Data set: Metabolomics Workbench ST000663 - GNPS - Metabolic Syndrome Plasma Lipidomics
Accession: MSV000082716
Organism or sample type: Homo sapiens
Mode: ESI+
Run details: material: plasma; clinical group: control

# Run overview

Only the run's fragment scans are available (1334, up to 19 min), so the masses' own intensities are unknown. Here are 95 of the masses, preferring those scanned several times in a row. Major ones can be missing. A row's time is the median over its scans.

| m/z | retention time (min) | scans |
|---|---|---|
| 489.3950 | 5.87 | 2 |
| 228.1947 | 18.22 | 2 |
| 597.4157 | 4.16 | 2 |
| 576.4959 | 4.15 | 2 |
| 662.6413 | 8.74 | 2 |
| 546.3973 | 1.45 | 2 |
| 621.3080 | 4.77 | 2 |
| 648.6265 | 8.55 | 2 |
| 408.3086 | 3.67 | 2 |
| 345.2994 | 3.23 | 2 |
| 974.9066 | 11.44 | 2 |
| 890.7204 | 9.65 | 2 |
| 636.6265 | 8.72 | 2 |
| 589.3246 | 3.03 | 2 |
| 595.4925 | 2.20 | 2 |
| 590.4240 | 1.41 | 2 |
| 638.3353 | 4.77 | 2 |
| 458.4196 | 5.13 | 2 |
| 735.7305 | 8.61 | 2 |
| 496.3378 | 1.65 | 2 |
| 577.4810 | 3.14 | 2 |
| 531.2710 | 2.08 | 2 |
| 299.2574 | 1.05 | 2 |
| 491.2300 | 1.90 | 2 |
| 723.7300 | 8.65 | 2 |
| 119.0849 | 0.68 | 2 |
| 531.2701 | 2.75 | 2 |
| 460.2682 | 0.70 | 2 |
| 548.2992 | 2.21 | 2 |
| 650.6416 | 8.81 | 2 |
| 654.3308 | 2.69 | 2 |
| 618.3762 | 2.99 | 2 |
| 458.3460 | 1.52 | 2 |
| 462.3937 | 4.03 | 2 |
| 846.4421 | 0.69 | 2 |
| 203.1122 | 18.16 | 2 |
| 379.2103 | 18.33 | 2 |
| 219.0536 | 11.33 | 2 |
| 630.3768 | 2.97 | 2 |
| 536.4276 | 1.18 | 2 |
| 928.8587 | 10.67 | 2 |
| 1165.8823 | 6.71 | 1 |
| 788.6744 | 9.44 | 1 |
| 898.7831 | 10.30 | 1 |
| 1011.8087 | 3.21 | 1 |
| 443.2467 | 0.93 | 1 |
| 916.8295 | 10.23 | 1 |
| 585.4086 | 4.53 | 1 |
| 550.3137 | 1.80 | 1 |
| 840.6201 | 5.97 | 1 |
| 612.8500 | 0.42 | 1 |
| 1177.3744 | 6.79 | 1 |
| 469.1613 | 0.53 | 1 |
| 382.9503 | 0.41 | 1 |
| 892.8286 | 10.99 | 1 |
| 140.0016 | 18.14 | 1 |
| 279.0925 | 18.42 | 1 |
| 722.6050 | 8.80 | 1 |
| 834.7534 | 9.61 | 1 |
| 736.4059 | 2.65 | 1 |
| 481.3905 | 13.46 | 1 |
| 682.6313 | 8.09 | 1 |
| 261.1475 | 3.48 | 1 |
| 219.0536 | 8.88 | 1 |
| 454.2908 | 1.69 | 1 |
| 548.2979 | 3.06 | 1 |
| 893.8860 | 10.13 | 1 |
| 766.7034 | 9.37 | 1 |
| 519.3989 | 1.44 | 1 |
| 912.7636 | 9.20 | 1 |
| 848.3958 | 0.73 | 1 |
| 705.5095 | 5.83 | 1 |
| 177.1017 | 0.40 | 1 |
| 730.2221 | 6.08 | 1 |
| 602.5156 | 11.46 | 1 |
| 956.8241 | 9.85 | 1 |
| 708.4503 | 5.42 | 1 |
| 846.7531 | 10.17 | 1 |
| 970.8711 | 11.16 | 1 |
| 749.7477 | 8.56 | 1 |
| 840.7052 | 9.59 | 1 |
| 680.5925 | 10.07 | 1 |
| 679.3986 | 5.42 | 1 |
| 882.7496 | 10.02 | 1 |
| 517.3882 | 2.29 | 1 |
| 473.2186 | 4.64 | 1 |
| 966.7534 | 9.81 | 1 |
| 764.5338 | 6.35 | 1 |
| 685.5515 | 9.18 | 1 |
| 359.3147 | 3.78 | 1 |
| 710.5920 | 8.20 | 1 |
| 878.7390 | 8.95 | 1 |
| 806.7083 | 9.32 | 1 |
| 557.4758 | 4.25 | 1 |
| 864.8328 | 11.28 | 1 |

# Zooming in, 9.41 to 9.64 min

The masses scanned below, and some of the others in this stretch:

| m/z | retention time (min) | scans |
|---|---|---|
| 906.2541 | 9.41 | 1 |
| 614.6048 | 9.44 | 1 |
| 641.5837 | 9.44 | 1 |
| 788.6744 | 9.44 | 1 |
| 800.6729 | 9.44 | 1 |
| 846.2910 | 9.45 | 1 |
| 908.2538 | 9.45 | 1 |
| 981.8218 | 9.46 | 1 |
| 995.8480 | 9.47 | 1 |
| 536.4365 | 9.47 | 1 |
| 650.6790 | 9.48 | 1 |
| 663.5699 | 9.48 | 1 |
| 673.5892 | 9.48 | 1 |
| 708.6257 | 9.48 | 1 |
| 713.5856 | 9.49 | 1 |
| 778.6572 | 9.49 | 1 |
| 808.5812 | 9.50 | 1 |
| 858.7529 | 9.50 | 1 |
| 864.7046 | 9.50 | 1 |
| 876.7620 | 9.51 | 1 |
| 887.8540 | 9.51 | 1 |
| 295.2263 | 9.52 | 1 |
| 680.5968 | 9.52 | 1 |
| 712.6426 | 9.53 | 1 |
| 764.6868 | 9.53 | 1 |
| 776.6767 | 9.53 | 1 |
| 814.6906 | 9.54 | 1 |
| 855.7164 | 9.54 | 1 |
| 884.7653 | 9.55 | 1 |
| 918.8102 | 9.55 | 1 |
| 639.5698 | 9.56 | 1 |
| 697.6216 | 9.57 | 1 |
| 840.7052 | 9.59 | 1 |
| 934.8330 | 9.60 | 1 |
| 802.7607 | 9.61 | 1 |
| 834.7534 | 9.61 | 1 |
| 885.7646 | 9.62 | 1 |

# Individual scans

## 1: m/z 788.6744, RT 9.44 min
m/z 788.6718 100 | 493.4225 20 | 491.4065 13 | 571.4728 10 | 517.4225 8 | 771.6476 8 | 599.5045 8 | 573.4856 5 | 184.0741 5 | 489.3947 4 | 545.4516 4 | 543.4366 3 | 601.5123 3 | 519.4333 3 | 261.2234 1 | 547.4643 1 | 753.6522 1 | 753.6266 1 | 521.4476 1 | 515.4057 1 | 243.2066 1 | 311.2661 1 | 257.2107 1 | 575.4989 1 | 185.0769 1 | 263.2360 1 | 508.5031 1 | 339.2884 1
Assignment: Lipid: TG 46:4 (C49H86O6, [M+NH4]+).
Assigned peaks: 788.6718 = C49H90NO6+ precursor; 771.6476 = C49H87O6+ loss of NH3; 599.5045 = C39H67O4+; 573.4856 = C37H65O4+; 571.4728 = C37H63O4+; 517.4225 = C33H57O4+; 493.4225 = C31H57O4+; 491.4065 = C31H55O4+; 489.3947 = C31H53O4+; 257.2107 = C15H29O3+

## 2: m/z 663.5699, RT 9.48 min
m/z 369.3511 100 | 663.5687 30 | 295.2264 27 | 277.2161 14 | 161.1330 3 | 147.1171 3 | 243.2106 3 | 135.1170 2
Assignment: C45H75O3+; most likely C45H74O3 as [M+H]+. No structure assigned. (p = 1.00). Likely class: Steroids and steroid derivatives.
Assigned peaks: 663.5687 = C45H75O3+ precursor; 369.3511 = C27H45+; 295.2264 = C18H31O3+; 277.2161 = C18H29O2+
Ranked candidates for C45H74O3 [M+H]+: 14% CCCCCc1oc(CCCCCCC(=O)OC2CCC3(C)C(=CCC4C3CCC3(C)C(C(C)CCCC(C)C)CCC43)C2)c(C)c1C; 86% something else

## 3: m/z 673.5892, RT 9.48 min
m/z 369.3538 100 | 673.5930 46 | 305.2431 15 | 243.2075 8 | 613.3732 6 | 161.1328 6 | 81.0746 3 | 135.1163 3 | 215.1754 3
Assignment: Likely the lipid CE 20:4 (C47H76O2, [M+H]+). A better scan would help confirm this. (p = 0.75).
Assigned peaks: 673.5930 = C47H77O2+ precursor; 369.3538 = C27H45+; 161.1328 = C12H17+

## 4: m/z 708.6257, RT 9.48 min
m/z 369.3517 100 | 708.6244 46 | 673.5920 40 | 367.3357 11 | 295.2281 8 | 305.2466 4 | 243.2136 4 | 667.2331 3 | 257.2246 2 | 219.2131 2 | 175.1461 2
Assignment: C47H82NO3+; most likely C47H78O3 as [M+NH4]+. No structure assigned. (p = 0.99). Likely class: Steroids and steroid derivatives.
Assigned peaks: 708.6244 = C47H82NO3+ precursor; 673.5920 = C47H77O2+ loss of H2O + NH3; 369.3517 = C27H45+; 367.3357 = C27H43+; 305.2466 = C20H33O2+; 295.2281 = C18H31O3+

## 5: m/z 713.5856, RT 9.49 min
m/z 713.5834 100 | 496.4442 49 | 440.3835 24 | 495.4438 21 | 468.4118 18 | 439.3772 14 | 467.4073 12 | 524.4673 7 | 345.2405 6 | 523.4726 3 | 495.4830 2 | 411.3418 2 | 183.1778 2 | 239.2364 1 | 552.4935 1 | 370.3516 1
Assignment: Comes out with scan 4, and together they fit one molecule, C47H78O3, as [M+NH4]+ there and [M+Na]+ here. So this ion is probably C47H78NaO3+.

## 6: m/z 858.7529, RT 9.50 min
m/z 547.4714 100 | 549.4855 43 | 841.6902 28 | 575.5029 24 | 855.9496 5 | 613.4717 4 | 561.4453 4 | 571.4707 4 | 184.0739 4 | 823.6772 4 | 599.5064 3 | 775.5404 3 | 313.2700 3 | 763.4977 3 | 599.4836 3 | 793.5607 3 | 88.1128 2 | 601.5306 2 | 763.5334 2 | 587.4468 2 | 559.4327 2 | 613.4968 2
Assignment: triacylglycerol; TG 51:4; C54H96O6; [M+NH4]+.
Assigned peaks: 575.5029 = C37H67O4+; 549.4855 = C35H65O4+; 547.4714 = C35H63O4+

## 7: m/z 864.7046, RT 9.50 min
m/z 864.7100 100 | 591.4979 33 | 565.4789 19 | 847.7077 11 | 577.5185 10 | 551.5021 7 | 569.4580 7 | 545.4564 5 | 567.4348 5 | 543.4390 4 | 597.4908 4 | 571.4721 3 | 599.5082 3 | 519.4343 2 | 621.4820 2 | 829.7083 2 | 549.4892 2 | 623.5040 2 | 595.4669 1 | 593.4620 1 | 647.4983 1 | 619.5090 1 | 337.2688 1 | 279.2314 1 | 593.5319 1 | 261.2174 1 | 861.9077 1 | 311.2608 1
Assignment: Ion formula C55H94NO6+; adduct and structure open. (p = 0.99). Likely class: Glycerolipids.
Assigned peaks: 864.7100 = C55H94NO6+ precursor; 847.7077 = C55H93NO5+•; 623.5040 = C41H67O4+; 597.4908 = C39H65O4+; 591.4979 = C37H67O5+; 577.5185 = C37H69O4+; 571.4721 = C37H63O4+; 569.4580 = C37H61O4+; 551.5021 = C35H67O4+; 549.4892 = C35H65O4+; 545.4564 = C35H61O4+; 543.4390 = C35H59O4+

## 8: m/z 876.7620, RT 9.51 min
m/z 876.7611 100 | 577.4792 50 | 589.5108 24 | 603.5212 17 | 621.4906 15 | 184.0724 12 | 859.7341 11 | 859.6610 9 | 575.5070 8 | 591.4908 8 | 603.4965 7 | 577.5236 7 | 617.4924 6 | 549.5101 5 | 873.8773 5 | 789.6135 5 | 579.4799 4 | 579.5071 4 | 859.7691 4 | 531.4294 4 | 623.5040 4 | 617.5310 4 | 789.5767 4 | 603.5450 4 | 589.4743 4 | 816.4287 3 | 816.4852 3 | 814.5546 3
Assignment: Ion formula probably C54H102NO7+. This ion alone may not settle the call. (p = 0.65).
Assigned peaks: 876.7611 = C54H102NO7+ precursor; 859.7341 = C54H99O7+ loss of NH3; 603.5212 = C35H71O7+; 603.4965 = C38H67O5+; 577.4792 = C36H65O5+; 575.5070 = C37H67O4+

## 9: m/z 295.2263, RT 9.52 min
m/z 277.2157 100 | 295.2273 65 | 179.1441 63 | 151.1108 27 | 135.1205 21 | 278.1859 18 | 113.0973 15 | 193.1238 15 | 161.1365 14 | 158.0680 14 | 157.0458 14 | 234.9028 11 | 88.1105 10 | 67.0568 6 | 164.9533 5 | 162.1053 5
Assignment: C18H31O3+; most likely C18H30O3 as [M+H]+. No structure assigned. (p = 0.89).
Assigned peaks: 295.2273 = C18H31O3+ precursor; 277.2157 = C18H29O2+ loss of H2O; 179.1441 = C12H19O+; 151.1108 = C10H15O+

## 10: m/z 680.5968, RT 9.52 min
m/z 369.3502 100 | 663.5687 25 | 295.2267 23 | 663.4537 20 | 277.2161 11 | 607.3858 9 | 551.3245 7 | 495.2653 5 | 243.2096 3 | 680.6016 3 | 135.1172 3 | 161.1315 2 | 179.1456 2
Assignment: Appears at about the same time as scan 2, and the two masses fit one molecule, C45H74O3, as [M+H]+ there and [M+NH4]+ here. The ion is then C45H78NO3+.
Assigned peaks: 680.6016 = C45H78NO3+ precursor; 663.5687 = C45H75O3+ loss of NH3; 369.3502 = C27H45+; 295.2267 = C18H31O3+; 277.2161 = C18H29O2+
Ranked candidates for C45H74O3 [M+NH4]+: 14% CCCCCc1oc(CCCCCCC(=O)OC2CCC3(C)C(=CCC4C3CCC3(C)C(C(C)CCCC(C)C)CCC43)C2)c(C)c1C; 10% CCCc1oc(CCCCCCCCC(=O)OC2CCC3(C)C(=CCC4C3CCC3(C)C(C(C)CCCC(C)C)CCC43)C2)c(C)c1C; 76% something else

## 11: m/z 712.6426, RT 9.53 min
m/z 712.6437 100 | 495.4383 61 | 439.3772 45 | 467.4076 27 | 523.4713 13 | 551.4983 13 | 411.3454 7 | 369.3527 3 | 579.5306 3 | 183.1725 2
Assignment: triacylglycerol; TG 40:0; C43H82O6; [M+NH4]+.
Assigned peaks: 712.6437 = C43H86NO6+ precursor; 523.4713 = C33H63O4+; 495.4383 = C31H59O4+; 467.4076 = C29H55O4+; 439.3772 = C27H51O4+; 411.3454 = C25H47O4+; 369.3527 = C27H45+

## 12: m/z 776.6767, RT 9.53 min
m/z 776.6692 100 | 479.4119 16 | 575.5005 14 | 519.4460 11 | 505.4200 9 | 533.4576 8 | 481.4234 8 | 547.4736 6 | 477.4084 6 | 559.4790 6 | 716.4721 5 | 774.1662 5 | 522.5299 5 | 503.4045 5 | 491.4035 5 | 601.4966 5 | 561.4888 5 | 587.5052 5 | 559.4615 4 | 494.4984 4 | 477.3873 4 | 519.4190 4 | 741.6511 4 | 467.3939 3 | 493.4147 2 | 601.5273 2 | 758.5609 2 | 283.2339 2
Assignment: Level 4: C48H90NO6+.
Assigned peaks: 776.6692 = C48H90NO6+ precursor; 587.5052 = C38H67O4+; 575.5005 = C37H67O4+; 561.4888 = C36H65O4+; 559.4615 = C35H61NO4+•; 547.4736 = C35H63O4+; 533.4576 = C34H61O4+; 493.4147 = C30H55NO4+•; 481.4234 = C30H57O4+; 479.4119 = C30H55O4+

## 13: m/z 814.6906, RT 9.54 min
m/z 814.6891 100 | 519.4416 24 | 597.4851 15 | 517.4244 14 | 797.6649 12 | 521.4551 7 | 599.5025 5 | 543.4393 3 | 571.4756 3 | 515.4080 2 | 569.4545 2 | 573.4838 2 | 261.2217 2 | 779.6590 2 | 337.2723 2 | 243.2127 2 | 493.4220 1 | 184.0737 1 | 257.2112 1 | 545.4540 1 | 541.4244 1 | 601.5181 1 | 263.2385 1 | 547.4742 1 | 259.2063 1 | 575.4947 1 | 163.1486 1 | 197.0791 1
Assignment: triacylglycerol; TG 48:5; C51H88O6; [M+NH4]+. Only the total of carbons and double bonds is known.
Assigned peaks: 814.6891 = C51H92NO6+ precursor; 797.6649 = C51H89O6+ loss of NH3; 779.6590 = C51H87O5+ loss of H2O + NH3; 601.5181 = C39H69O4+; 599.5025 = C39H67O4+; 597.4851 = C39H65O4+; 571.4756 = C37H63O4+; 569.4545 = C37H61O4+; 545.4540 = C35H61O4+; 543.4393 = C35H59O4+; 541.4244 = C35H57O4+; 521.4551 = C33H61O4+; 519.4416 = C33H59O4+; 517.4244 = C33H57O4+; 515.4080 = C33H55O4+; 337.2723 = C21H37O3+; 261.2217 = C18H29O+; 257.2112 = C15H29O3+

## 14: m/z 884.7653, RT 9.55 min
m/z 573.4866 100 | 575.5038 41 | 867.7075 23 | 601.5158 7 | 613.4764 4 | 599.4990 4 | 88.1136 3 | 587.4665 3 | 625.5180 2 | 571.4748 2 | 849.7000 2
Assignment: triacylglycerol; TG 53:5; C56H98O6; [M+NH4]+.
Assigned peaks: 601.5158 = C39H69O4+; 575.5038 = C37H67O4+; 573.4866 = C37H65O4+

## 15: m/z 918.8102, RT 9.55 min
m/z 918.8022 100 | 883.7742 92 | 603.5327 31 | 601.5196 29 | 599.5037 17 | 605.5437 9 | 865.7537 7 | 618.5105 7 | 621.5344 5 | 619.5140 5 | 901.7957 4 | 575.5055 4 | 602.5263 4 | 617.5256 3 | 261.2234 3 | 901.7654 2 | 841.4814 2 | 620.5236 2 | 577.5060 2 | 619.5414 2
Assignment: Losses from the precursor: H2O + NH3 to 883.7742. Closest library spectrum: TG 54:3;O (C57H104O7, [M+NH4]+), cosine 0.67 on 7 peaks; too weak to name it. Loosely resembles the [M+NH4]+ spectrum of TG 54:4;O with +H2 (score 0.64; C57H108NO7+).

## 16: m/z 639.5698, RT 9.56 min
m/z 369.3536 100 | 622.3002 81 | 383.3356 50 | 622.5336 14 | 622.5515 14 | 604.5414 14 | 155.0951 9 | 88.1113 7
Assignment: Ion formula probably C43H75O3+. This ion alone may not settle the call.

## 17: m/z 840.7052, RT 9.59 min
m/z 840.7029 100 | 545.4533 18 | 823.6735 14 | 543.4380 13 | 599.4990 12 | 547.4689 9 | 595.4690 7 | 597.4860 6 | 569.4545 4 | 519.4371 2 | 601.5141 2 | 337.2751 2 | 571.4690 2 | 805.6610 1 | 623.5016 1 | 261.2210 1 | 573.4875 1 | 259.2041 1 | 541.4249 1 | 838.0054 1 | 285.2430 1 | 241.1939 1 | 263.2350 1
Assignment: The ion is best explained as C53H94NO6+.
Assigned peaks: 840.7029 = C53H94NO6+ precursor; 623.5016 = C41H67O4+; 597.4860 = C39H65O4+; 595.4690 = C39H63O4+; 573.4875 = C37H65O4+; 571.4690 = C37H63O4+; 569.4545 = C37H61O4+; 547.4689 = C35H63O4+; 545.4533 = C35H61O4+; 543.4380 = C35H59O4+; 541.4249 = C35H57O4+; 337.2751 = C21H37O3+; 261.2210 = C18H29O+; 259.2041 = C18H27O+

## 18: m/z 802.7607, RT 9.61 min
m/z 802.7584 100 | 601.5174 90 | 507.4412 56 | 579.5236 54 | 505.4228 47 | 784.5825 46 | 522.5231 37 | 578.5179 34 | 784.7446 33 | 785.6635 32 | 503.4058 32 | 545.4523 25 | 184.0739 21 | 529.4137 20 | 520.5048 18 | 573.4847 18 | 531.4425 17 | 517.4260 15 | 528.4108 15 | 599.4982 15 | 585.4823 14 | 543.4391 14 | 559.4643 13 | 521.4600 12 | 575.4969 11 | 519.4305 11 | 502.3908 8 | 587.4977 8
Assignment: Ion formula probably C52H100NO4+. A better scan would help confirm this.

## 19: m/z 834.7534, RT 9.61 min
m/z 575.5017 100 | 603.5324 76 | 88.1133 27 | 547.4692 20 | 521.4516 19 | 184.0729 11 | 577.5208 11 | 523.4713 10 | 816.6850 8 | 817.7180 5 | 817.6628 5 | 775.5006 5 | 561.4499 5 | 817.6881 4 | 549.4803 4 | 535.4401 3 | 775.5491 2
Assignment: Ion formula C52H100NO6+; adduct and structure open. (p = 0.92). Likely class: Glycerolipids.
Assigned peaks: 603.5324 = C39H71O4+; 577.5208 = C37H69O4+; 575.5017 = C37H67O4+; 547.4692 = C35H63O4+; 523.4713 = C33H63O4+

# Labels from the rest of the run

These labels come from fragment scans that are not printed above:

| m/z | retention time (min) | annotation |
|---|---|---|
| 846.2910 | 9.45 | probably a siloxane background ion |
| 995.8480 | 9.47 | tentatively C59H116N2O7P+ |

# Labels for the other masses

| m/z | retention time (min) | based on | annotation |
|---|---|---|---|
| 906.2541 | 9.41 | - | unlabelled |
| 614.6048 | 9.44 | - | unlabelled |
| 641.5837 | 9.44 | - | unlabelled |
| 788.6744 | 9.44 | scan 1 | TG 46:4, C49H86O6 [M+NH4]+ |
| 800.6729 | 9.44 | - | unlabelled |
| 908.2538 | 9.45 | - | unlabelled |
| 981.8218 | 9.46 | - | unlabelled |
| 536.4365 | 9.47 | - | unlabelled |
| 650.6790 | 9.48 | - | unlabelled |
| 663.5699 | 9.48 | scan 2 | probably C45H74O3 [M+H]+ |
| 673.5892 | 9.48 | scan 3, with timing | likely CE 20:4, C47H76O2 [M+H]+, though it may just be [M+H-H2O]+ of the molecule that gives 708.6257 (C47H78O3) |
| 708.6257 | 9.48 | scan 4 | probably C47H78O3 [M+NH4]+ |
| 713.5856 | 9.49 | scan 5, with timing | probably [M+Na]+ of the molecule that gives 708.6257 (C47H78O3) |
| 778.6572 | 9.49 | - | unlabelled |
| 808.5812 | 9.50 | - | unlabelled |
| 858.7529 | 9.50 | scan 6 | TG 51:4, C54H96O6 [M+NH4]+ |
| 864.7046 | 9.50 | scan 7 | C55H94NO6+ |
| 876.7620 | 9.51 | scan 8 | tentatively C54H102NO7+ |
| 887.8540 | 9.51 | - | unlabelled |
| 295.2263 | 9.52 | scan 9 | probably C18H30O3 [M+H]+ |
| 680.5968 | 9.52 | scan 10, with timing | probably [M+NH4]+ of the molecule that gives 663.5699 (C45H74O3) |
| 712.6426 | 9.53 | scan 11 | TG 40:0, C43H82O6 [M+NH4]+ |
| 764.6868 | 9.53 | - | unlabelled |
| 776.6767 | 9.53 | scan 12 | C48H90NO6+ |
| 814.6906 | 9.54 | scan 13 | TG 48:5, C51H88O6 [M+NH4]+ |
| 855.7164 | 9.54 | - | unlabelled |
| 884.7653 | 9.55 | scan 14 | TG 53:5, C56H98O6 [M+NH4]+ |
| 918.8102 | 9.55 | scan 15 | unlabelled |
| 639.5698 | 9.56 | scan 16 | tentatively C43H75O3+ |
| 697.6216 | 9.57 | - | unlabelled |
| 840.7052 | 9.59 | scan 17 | C53H94NO6+ |
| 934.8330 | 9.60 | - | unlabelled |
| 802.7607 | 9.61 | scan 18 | tentatively C52H100NO4+ |
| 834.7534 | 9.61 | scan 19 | C52H100NO6+ |
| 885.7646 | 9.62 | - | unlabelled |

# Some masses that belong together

- At 9.48 min, 2 masses probably come from one molecule, C45H74O3: 663.5699 [M+H]+ and 680.5968 [M+NH4]+.
- At 9.48 min, 2 masses probably come from one molecule, C47H78O3: 708.6257 [M+NH4]+ and 713.5856 [M+Na]+.